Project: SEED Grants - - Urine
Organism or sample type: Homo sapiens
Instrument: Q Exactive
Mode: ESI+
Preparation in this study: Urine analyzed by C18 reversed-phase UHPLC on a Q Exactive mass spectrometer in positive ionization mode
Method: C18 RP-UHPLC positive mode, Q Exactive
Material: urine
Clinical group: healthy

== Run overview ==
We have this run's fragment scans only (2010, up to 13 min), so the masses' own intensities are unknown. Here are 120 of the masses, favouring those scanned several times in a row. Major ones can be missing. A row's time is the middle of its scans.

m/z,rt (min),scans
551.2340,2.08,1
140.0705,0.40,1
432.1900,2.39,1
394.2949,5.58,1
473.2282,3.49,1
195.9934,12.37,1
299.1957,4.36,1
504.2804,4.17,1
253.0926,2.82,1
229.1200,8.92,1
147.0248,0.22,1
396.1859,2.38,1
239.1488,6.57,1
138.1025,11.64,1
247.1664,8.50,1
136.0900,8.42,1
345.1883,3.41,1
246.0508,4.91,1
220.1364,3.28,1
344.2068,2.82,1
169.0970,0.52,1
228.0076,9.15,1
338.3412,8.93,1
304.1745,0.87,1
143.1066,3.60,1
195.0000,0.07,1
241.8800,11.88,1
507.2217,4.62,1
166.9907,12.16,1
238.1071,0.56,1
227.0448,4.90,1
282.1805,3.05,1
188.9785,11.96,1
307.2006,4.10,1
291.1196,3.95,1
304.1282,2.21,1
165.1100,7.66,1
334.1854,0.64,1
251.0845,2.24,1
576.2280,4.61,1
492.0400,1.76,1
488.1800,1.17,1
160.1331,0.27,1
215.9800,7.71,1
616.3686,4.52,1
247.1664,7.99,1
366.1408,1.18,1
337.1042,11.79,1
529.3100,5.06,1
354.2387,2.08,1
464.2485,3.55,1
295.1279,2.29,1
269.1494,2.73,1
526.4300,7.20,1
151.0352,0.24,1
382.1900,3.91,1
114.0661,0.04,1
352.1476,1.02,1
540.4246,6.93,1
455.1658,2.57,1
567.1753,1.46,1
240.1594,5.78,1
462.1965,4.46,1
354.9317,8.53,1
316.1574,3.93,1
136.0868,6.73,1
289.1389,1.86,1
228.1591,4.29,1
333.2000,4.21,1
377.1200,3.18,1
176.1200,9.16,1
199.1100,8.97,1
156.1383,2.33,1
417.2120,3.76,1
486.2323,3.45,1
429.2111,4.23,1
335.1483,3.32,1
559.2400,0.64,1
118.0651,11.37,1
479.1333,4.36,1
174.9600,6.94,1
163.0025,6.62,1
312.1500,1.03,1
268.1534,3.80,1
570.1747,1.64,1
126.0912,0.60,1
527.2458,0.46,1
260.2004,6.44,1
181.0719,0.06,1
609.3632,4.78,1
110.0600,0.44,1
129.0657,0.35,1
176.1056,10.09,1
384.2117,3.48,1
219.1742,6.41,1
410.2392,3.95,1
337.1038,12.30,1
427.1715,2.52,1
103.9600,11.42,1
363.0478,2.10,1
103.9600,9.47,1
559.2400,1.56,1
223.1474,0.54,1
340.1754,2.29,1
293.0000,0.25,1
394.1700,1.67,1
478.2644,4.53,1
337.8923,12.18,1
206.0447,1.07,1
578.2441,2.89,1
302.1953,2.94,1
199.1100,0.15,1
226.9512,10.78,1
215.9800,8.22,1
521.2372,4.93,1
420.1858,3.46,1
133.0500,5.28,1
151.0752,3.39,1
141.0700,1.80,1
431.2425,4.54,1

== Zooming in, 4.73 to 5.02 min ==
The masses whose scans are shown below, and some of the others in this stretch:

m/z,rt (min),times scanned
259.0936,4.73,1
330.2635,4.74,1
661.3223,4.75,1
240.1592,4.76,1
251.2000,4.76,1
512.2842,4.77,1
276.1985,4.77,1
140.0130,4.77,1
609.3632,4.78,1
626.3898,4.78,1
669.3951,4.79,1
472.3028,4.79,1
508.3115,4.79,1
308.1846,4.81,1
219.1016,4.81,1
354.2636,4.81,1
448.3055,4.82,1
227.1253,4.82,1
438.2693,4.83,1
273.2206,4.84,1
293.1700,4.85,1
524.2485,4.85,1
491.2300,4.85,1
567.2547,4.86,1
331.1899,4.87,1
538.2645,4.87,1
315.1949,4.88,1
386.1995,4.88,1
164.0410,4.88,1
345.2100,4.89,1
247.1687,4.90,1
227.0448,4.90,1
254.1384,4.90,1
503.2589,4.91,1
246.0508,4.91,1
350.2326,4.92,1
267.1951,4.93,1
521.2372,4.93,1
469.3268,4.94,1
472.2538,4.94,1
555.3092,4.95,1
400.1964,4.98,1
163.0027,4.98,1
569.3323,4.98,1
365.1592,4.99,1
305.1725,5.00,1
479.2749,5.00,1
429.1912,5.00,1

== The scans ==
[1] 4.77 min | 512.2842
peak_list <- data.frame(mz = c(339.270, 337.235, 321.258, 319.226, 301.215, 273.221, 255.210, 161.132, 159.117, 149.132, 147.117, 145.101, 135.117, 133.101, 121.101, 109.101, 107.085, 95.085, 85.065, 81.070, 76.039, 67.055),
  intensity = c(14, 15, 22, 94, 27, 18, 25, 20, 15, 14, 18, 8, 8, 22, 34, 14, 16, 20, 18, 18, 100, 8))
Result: Tentative composition C26H42NO9+. This scan alone may not settle the call. Confidence 0.89.
Fragment ions: m/z 67.055 C5H7+; m/z 81.070 C6H9+; m/z 85.065 C5H9O+; m/z 95.085 C7H11+; m/z 107.085 C8H11+; m/z 109.101 C8H13+; m/z 121.101 C9H13+; m/z 133.101 C10H13+; m/z 135.117 C10H15+; m/z 145.101 C11H13+; m/z 147.117 C11H15+; m/z 149.132 C11H17+; m/z 159.117 C12H15+; m/z 161.132 C12H17+; m/z 255.210 C19H27+; m/z 273.221 C19H29O+; m/z 301.215 C20H29O2+; m/z 319.226 C20H31O3+ (loss of C6H11NO6); m/z 321.258 C24H33+; m/z 337.235 C20H33O4+ (loss of C6H9NO5); m/z 339.270 C24H35O+ (loss of C2H7NO8)

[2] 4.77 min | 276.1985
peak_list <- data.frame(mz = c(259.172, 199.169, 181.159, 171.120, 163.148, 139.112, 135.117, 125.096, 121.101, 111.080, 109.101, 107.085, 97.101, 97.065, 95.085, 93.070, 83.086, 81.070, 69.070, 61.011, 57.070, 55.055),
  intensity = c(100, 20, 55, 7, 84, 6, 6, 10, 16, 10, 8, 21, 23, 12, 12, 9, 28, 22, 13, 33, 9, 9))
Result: Neutral losses: NH3 to 259.172. Candidate ion formulas, none certain: C14H30NO2S+, score 0.89. Top candidate: [M+H]+ of C14H29NO2S. Assuming C14H30NO2S+: peaks explained: 259.172 C14H27O2S+, 199.169 C12H23O2+, 181.159 C12H21O+, 171.120 C10H19S+, 163.148 C12H19+, 139.112 C9H15O+, 135.117 C10H15+, 125.096 C8H13O+, 121.101 C9H13+, 111.080 C7H11O+, 109.101 C8H13+, 107.085 C8H11+, 97.101 C7H13+, 97.065 C6H9O+, 95.085 C7H11+, 93.070 C7H9+, 83.086 C6H11+, 81.070 C6H9+, 69.070 C5H9+, 61.011 C2H5S+, 57.070 C4H9+, 55.055 C4H7+.

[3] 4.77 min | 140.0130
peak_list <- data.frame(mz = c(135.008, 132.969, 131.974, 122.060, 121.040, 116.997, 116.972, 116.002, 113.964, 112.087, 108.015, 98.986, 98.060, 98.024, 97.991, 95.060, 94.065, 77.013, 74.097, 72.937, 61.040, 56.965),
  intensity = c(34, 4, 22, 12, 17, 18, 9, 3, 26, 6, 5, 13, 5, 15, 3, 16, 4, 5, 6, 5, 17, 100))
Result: No annotation.

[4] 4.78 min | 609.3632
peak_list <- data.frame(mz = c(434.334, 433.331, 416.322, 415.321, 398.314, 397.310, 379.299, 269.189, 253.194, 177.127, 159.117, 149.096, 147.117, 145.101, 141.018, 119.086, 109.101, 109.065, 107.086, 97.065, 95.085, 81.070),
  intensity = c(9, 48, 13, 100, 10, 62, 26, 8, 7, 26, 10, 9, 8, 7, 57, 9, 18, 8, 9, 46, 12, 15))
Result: C33H53O10+; most likely C33H52O10 as [M+H]+. No structure assigned. Confidence 0.89. Class: Steroids and steroid derivatives.
Fragment ions: m/z 81.070 C6H9+; m/z 95.085 C7H11+; m/z 97.065 C6H9O+; m/z 107.086 C8H11+; m/z 109.065 C7H9O+; m/z 109.101 C8H13+; m/z 119.086 C9H11+; m/z 141.018 C6H5O4+; m/z 145.101 C11H13+; m/z 147.117 C11H15+; m/z 149.096 C10H13O+; m/z 159.117 C12H15+; m/z 177.127 C12H17O+; m/z 253.194 C19H25+; m/z 269.189 C19H25O+; m/z 379.299 C27H39O+; m/z 397.310 C27H41O2+; m/z 415.321 C27H43O3+ (loss of C6H10O7); m/z 433.331 C27H45O4+ (loss of C6H8O6)

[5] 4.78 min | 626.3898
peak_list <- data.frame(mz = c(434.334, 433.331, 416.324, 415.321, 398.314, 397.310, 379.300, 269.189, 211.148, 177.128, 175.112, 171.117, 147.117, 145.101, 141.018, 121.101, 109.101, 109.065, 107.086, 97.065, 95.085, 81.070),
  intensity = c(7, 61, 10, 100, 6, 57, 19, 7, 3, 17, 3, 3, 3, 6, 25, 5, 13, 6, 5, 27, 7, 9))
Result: Elutes with scan 4, and together they fit one molecule, C33H52O10, as [M+H]+ there and [M+NH4]+ here. So this ion is probably C33H56NO10+.
Fragment ions: m/z 81.070 C6H9+; m/z 95.085 C7H11+; m/z 97.065 C6H9O+; m/z 107.086 C8H11+; m/z 109.065 C7H9O+; m/z 109.101 C8H13+; m/z 121.101 C9H13+; m/z 141.018 C6H5O4+; m/z 145.101 C11H13+; m/z 177.128 C12H17O+; m/z 269.189 C19H25O+; m/z 397.310 C27H41O2+; m/z 415.321 C27H43O3+; m/z 433.331 C27H45O4+ (loss of C6H11NO6)

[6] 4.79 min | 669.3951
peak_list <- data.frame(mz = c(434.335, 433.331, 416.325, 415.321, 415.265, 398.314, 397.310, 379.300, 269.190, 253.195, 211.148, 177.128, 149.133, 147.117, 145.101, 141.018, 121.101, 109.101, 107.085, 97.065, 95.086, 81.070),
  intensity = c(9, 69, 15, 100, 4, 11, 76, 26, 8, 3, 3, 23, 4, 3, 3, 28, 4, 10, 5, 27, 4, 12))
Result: Fragments with one fitting formula: 109.101 C8H13+, 97.065 C6H9O+, 81.070 C6H9+. Candidate ion formulas, none certain: C34H57N2O11+, score 0.14.

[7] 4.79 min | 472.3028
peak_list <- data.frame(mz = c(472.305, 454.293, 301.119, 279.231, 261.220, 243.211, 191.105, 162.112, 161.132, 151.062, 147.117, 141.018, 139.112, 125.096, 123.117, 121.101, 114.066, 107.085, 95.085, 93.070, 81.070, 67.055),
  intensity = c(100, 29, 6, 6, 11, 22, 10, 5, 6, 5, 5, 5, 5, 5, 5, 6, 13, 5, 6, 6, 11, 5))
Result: C26H43NNaO5+; most likely C26H43NO5 as [M+Na]+. No structure assigned. This scan alone may not settle the call. Confidence 0.89.
Fragment ions: m/z 67.055 C5H7+; m/z 81.070 C6H9+; m/z 93.070 C7H9+; m/z 95.085 C7H11+; m/z 107.085 C8H11+; m/z 121.101 C9H13+; m/z 123.117 C9H15+; m/z 125.096 C8H13O+; m/z 139.112 C9H15O+; m/z 141.018 C6H5O4+; m/z 147.117 C11H15+; m/z 161.132 C12H17+; m/z 162.112 C7H16NO3+; m/z 243.211 C18H27+; m/z 261.220 C18H29O+; m/z 279.231 C18H31O2+ (loss of C8H12NNaO3); m/z 454.293 C26H41NNaO4+ (loss of H2O); m/z 472.305 precursor

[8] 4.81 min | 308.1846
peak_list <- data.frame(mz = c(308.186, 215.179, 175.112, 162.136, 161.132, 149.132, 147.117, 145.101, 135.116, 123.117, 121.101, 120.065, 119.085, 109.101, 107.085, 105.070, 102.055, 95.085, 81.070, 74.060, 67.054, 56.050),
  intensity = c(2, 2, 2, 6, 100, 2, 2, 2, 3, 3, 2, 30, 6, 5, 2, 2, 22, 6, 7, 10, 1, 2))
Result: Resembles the [M+H]+ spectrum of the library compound (CC(O)C(NC(=O)CCc1ccccc1)C(=O)O, m/z 252.1230); the precursor differs by +C4H8. So [M+H]+ of C17H25NO4. The link is tentative.
Fragment ions: m/z 56.050 C3H6N+; m/z 74.060 C3H8NO+; m/z 102.055 C4H8NO2+; m/z 105.070 C8H9+; m/z 120.065 C4H10NO3+ (loss of C13H16O); m/z 135.116 C10H15+ (loss of C7H11NO4); m/z 147.117 C11H15+ (loss of C6H11NO4); m/z 161.132 C12H17+ (loss of C5H9NO4); m/z 308.186 precursor

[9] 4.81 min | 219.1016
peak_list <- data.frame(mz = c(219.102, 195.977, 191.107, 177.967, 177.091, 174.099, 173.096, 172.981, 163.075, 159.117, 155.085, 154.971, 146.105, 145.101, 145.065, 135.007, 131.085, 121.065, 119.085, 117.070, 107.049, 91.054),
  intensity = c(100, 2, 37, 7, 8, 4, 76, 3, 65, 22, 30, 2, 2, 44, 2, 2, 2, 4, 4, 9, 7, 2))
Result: The ion is C13H15O3+. Confidence 1.00. Class: Phenylpropanoic acids.
Fragment ions: m/z 107.049 C7H7O+ (loss of C6H8O2); m/z 117.070 C9H9+ (loss of C4H6O3); m/z 119.085 C9H11+ (loss of C4H4O3); m/z 121.065 C8H9O+ (loss of C5H6O2); m/z 145.101 C11H13+ (loss of C2H2O3); m/z 155.085 C12H11+ (loss of CH2O2 + H2O); m/z 163.075 C10H11O2+ (loss of C3H4O); m/z 173.096 C12H13O+ (loss of CH2O2); m/z 177.091 C11H13O2+ (loss of C2H2O); m/z 191.107 C12H15O2+ (loss of CO); m/z 219.102 precursor

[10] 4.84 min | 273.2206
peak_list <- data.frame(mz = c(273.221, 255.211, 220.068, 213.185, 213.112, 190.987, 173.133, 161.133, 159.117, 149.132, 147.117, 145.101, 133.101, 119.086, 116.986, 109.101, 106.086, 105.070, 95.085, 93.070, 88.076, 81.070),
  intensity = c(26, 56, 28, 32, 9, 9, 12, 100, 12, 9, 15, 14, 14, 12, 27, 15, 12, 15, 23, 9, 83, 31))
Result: The ion is C19H29O+. Confidence 1.00.
Fragment ions: m/z 81.070 C6H9+ (loss of C13H20O); m/z 93.070 C7H9+ (loss of C12H20O); m/z 95.085 C7H11+ (loss of C12H18O); m/z 105.070 C8H9+ (loss of C11H20O); m/z 109.101 C8H13+ (loss of C11H16O); m/z 119.086 C9H11+ (loss of C10H18O); m/z 133.101 C10H13+ (loss of C9H16O); m/z 145.101 C11H13+ (loss of C8H16O); m/z 147.117 C11H15+ (loss of C8H14O); m/z 149.132 C11H17+ (loss of C8H12O); m/z 159.117 C12H15+ (loss of C7H14O); m/z 161.133 C12H17+ (loss of C7H12O); m/z 173.133 C13H17+ (loss of C6H12O); m/z 255.211 C19H27+ (loss of H2O); m/z 273.221 precursor

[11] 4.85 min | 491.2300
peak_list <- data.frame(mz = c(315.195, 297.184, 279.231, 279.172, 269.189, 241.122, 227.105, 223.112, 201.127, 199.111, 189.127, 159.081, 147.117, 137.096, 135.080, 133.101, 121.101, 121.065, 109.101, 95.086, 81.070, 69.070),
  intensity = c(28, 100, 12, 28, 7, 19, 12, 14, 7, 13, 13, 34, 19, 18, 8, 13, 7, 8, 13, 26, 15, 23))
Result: C26H35O9+; most likely C26H34O9 as [M+H]+. No structure assigned. Confidence 0.86.
Candidates for C26H34O9 [M+H]+, with the chance of each: 4-Ketoretinoic acid glucuronide, CC(C=CC1=C(C)C(=O)CCC1(C)C)=CC=CC(C)=CC(=O)OC1OC(C(=O)O)C(O)C(O)C1O, p=43%; 4-Oxo-9-cis-retinoyl-beta-glucuronide, CC(C=CC1=C(C)CCC(=O)C1(C)C)=CC=CC(C)=CC(=O)OC1OC(C(=O)O)C(O)C(O)C1O, p=10%; none of these, p=47%
Fragment ions: m/z 69.070 C5H9+; m/z 81.070 C6H9+; m/z 95.086 C7H11+; m/z 109.101 C8H13+; m/z 121.065 C8H9O+; m/z 121.101 C9H13+; m/z 133.101 C10H13+; m/z 135.080 C9H11O+; m/z 137.096 C9H13O+; m/z 147.117 C11H15+; m/z 159.081 C11H11O+; m/z 189.127 C13H17O+; m/z 199.111 C14H15O+; m/z 201.127 C14H17O+; m/z 223.112 C16H15O+; m/z 241.122 C16H17O2+; m/z 269.189 C19H25O+; m/z 279.231 C18H31O2+; m/z 297.184 C20H25O2+ (loss of C6H10O7); m/z 315.195 C20H27O3+ (loss of C6H8O6)

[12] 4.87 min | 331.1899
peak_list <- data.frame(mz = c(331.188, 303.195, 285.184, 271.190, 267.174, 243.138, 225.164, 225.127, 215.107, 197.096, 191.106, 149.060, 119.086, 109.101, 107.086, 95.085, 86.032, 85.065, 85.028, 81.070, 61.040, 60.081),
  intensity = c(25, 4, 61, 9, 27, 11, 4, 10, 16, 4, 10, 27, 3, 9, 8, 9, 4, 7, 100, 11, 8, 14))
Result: The ion is C20H27O4+. Confidence 1.00.
Fragment ions: m/z 81.070 C6H9+; m/z 85.028 C4H5O2+; m/z 85.065 C5H9O+; m/z 95.085 C7H11+; m/z 107.086 C8H11+; m/z 109.101 C8H13+; m/z 149.060 C9H9O2+ (loss of C11H18O2); m/z 191.106 C12H15O2+ (loss of C8H12O2); m/z 215.107 C14H15O2+ (loss of C6H12O2); m/z 225.127 C16H17O+ (loss of C4H10O3); m/z 243.138 C16H19O2+ (loss of C4H8O2); m/z 267.174 C19H23O+ (loss of CH2O2 + H2O); m/z 285.184 C19H25O2+ (loss of CH2O2); m/z 331.188 precursor

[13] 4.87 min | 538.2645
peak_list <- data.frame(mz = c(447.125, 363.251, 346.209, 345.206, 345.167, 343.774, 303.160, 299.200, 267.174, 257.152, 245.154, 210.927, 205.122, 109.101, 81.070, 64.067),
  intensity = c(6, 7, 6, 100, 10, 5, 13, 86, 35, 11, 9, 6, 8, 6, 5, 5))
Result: Tentative composition C27H40NO10+. Confidence 0.70.
Fragment ions: m/z 81.070 C6H9+; m/z 109.101 C8H13+; m/z 205.122 C13H17O2+; m/z 245.154 C16H21O2+; m/z 257.152 C17H21O2+; m/z 267.174 C19H23O+; m/z 299.200 C20H27O2+; m/z 303.160 C18H23O4+; m/z 345.206 C21H29O4+ (loss of C6H11NO6); m/z 363.251 C22H35O4+ (loss of C5H5NO6)

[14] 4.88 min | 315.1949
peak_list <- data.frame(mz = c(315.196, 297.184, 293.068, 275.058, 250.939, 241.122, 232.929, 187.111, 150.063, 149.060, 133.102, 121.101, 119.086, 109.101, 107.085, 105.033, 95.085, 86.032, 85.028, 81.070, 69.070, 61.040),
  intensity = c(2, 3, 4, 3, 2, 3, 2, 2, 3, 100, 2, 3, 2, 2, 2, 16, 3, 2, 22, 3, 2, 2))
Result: The ion is C20H27O3+. Confidence 1.00.
Fragment ions: m/z 85.028 C4H5O2+; m/z 105.033 C7H5O+; m/z 149.060 C9H9O2+ (loss of C11H18O); m/z 315.196 precursor

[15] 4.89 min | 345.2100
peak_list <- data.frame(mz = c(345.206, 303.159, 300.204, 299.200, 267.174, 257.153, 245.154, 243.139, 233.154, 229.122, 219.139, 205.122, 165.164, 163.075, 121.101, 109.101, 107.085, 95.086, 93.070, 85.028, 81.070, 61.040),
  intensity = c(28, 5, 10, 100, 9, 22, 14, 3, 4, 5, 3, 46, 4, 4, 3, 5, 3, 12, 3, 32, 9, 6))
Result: Fragments with one fitting formula: 95.086 C7H11+, 85.028 C4H5O2+, 81.070 C6H9+.

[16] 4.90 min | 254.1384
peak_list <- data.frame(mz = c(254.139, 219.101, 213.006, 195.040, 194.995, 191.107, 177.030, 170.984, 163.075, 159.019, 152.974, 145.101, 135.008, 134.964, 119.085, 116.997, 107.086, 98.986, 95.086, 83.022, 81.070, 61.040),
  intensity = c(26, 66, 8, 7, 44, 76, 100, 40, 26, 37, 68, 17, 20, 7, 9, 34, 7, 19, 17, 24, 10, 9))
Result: Reads as calcium adduct ion (CaC7H24N3O4+). Confidence 0.56.

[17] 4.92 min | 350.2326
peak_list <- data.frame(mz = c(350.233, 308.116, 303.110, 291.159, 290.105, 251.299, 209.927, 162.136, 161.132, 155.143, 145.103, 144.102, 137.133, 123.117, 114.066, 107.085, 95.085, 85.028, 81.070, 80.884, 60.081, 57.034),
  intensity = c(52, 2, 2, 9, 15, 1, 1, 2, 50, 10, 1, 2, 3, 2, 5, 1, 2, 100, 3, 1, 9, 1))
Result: The ion is C20H32NO4+. Confidence 1.00. Class: Fatty Acyls.
Fragment ions: m/z 60.081 C3H10N+; m/z 85.028 C4H5O2+; m/z 155.143 C10H19O+ (loss of C10H13NO3); m/z 161.132 C12H17+ (loss of C8H15NO4); m/z 291.159 C17H23O4+ (loss of C3H9N); m/z 350.233 precursor

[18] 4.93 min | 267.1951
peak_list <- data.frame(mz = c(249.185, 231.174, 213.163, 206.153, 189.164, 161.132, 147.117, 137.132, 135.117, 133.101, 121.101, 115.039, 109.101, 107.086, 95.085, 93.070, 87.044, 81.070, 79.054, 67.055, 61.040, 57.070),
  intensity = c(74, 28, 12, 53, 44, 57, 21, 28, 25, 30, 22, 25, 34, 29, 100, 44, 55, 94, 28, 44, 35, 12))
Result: The ion is C16H27O3+. Confidence 1.00.
Fragment ions: m/z 57.070 C4H9+; m/z 67.055 C5H7+; m/z 79.054 C6H7+ (loss of C10H20O3); m/z 81.070 C6H9+ (loss of C10H18O3); m/z 87.044 C4H7O2+ (loss of C12H20O); m/z 93.070 C7H9+ (loss of C9H18O3); m/z 95.085 C7H11+ (loss of C9H16O3); m/z 107.086 C8H11+ (loss of C8H16O3); m/z 109.101 C8H13+ (loss of C8H14O3); m/z 115.039 C5H7O3+ (loss of C11H20); m/z 121.101 C9H13+ (loss of C7H14O3); m/z 133.101 C10H13+ (loss of C6H14O3); m/z 135.117 C10H15+ (loss of C6H12O3); m/z 137.132 C10H17+ (loss of C6H10O3); m/z 147.117 C11H15+ (loss of C5H12O3); m/z 161.132 C12H17+ (loss of C4H10O3); m/z 189.164 C14H21+ (loss of C2H6O3); m/z 213.163 C16H21+ (loss of 3 H2O); m/z 231.174 C16H23O+ (loss of 2 H2O); m/z 249.185 C16H25O2+ (loss of H2O)

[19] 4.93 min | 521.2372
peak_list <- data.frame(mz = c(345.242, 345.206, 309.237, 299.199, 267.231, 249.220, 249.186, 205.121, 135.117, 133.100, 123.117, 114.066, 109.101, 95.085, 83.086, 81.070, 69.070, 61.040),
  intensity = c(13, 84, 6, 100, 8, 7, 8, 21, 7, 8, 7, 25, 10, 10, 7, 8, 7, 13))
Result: Tentative composition C27H37O10+. Confidence 0.79.
Candidates for C27H36O10 [M+H]+, with the chance of each: CCCCCc1cc(O)c2c(c1)OC(C)(C)C1CCC(C(=O)OC3OC(C(=O)O)C(O)C(O)C3O)=CC21, p=24%; CC12CCC(=O)C=C1C(=O)CC1C2CCC2(C)C(C(=O)COC3OC(C(=O)O)C(O)C(O)C3O)CCC12, p=6%; none of these, p=70%
Fragment ions: m/z 69.070 C5H9+; m/z 81.070 C6H9+; m/z 83.086 C6H11+; m/z 95.085 C7H11+; m/z 109.101 C8H13+; m/z 123.117 C9H15+; m/z 133.100 C10H13+; m/z 135.117 C10H15+; m/z 249.186 C16H25O2+; m/z 249.220 C17H29O+; m/z 267.231 C17H31O2+; m/z 299.199 C20H27O2+; m/z 345.206 C21H29O4+ (loss of C6H8O6); m/z 345.242 C22H33O3+ (loss of C5H4O7)

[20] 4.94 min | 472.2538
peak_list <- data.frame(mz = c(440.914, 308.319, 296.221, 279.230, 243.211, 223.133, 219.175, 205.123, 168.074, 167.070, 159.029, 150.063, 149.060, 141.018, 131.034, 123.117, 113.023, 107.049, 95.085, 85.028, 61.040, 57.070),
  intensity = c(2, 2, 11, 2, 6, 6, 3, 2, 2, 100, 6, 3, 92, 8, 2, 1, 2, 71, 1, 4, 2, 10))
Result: C23H38NO9+; most likely C23H34O9 as [M+NH4]+. No structure assigned. Confidence 0.91.
Candidates for C23H34O9 [M+NH4]+, with the chance of each: CC(C)(C)c1cc(CCC(=O)OC2OC(C(=O)O)C(O)C(O)C2O)cc(C(C)(C)C)c1O (in silico), p=19%; none of these, p=81%
Fragment ions: m/z 57.070 C4H9+; m/z 107.049 C7H7O+; m/z 141.018 C6H5O4+; m/z 149.060 C9H9O2+; m/z 159.029 C6H7O5+; m/z 167.070 C9H11O3+; m/z 223.133 C13H19O3+; m/z 243.211 C18H27+; m/z 296.221 C17H30NO3+ (loss of C6H8O6)

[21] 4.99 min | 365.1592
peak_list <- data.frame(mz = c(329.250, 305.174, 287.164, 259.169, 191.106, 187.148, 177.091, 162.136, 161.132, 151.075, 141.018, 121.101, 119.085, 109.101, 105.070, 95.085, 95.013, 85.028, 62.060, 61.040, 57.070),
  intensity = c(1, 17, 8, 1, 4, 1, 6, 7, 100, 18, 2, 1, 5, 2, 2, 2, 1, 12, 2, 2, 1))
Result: C19H25O7+; most likely C19H24O7 as [M+H]+. No structure assigned. Confidence 0.72.
Candidates, with the chance of each: CC(C)Cc1ccc(C(C)C(=O)OCC(O)C2OC(=O)C(O)=C2O)cc1 as [M+H]+, p=24%; CC(C)Cc1ccc(C(C)C(=O)OC2OC(C(=O)O)C(O)C(O)C2O)cc1 as [M+H-H2O]+, p=18%; CC(C)Cc1ccc(C(C)C(=O)OC2C(=O)C(=O)OC2C(O)CO)cc1 as [M+H]+, p=7%; none of these, p=51%
Fragment ions: m/z 85.028 C4H5O2+; m/z 119.085 C9H11+; m/z 151.075 C9H11O2+; m/z 161.132 C12H17+; m/z 177.091 C11H13O2+ (loss of C8H12O5); m/z 287.164 C18H23O3+ (loss of CH2O4)

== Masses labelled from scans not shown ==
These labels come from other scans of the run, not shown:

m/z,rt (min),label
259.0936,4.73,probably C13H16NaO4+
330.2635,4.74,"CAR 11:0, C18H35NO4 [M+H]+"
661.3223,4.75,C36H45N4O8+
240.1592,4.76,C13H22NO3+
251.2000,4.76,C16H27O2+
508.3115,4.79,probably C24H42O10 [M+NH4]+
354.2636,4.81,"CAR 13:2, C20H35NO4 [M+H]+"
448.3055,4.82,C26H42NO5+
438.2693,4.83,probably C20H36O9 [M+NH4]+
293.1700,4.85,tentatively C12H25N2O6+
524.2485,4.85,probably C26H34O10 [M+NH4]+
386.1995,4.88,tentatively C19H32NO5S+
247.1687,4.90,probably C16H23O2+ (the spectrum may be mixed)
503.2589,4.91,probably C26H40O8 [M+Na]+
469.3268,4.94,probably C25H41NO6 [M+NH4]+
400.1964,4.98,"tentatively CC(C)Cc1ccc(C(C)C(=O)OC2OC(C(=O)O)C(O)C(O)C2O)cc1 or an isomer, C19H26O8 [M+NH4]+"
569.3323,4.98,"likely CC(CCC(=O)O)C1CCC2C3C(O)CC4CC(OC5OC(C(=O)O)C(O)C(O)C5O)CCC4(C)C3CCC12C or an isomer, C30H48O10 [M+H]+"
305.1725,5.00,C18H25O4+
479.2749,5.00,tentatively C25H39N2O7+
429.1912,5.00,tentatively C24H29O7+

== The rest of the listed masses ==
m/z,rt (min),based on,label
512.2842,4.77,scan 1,tentatively C26H42NO9+
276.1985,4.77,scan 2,unassigned
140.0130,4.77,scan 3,unassigned
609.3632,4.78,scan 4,probably C33H52O10 [M+H]+
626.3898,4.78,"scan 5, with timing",probably [M+NH4]+ of the molecule that gives 609.3632 (C33H52O10)
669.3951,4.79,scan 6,unassigned
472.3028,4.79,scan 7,probably C26H43NO5 [M+Na]+
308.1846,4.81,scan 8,probably C17H25NO4 [M+H]+
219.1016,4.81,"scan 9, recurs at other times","C13H15O3+ (perhaps background, or a peak's tail)"
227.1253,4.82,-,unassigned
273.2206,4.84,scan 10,C19H29O+
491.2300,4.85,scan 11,probably C26H34O9 [M+H]+
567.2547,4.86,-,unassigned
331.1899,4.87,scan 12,C20H27O4+
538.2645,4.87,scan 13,tentatively C27H40NO10+
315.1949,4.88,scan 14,C20H27O3+
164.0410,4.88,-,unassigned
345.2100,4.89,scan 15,unassigned
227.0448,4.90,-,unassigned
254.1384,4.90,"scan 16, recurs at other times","probably a calcium adduct ion (perhaps background, or a peak's tail)"
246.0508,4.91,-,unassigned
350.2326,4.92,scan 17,C20H32NO4+
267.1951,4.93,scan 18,C16H27O3+
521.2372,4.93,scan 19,tentatively C27H37O10+
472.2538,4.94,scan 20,probably C23H34O9 [M+NH4]+
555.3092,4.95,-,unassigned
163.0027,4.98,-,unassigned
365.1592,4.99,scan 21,probably C19H24O7 [M+H]+

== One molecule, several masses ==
- At 4.78 min, 2 masses probably come from one molecule, C33H52O10: 609.3632 [M+H]+ and 626.3898 [M+NH4]+.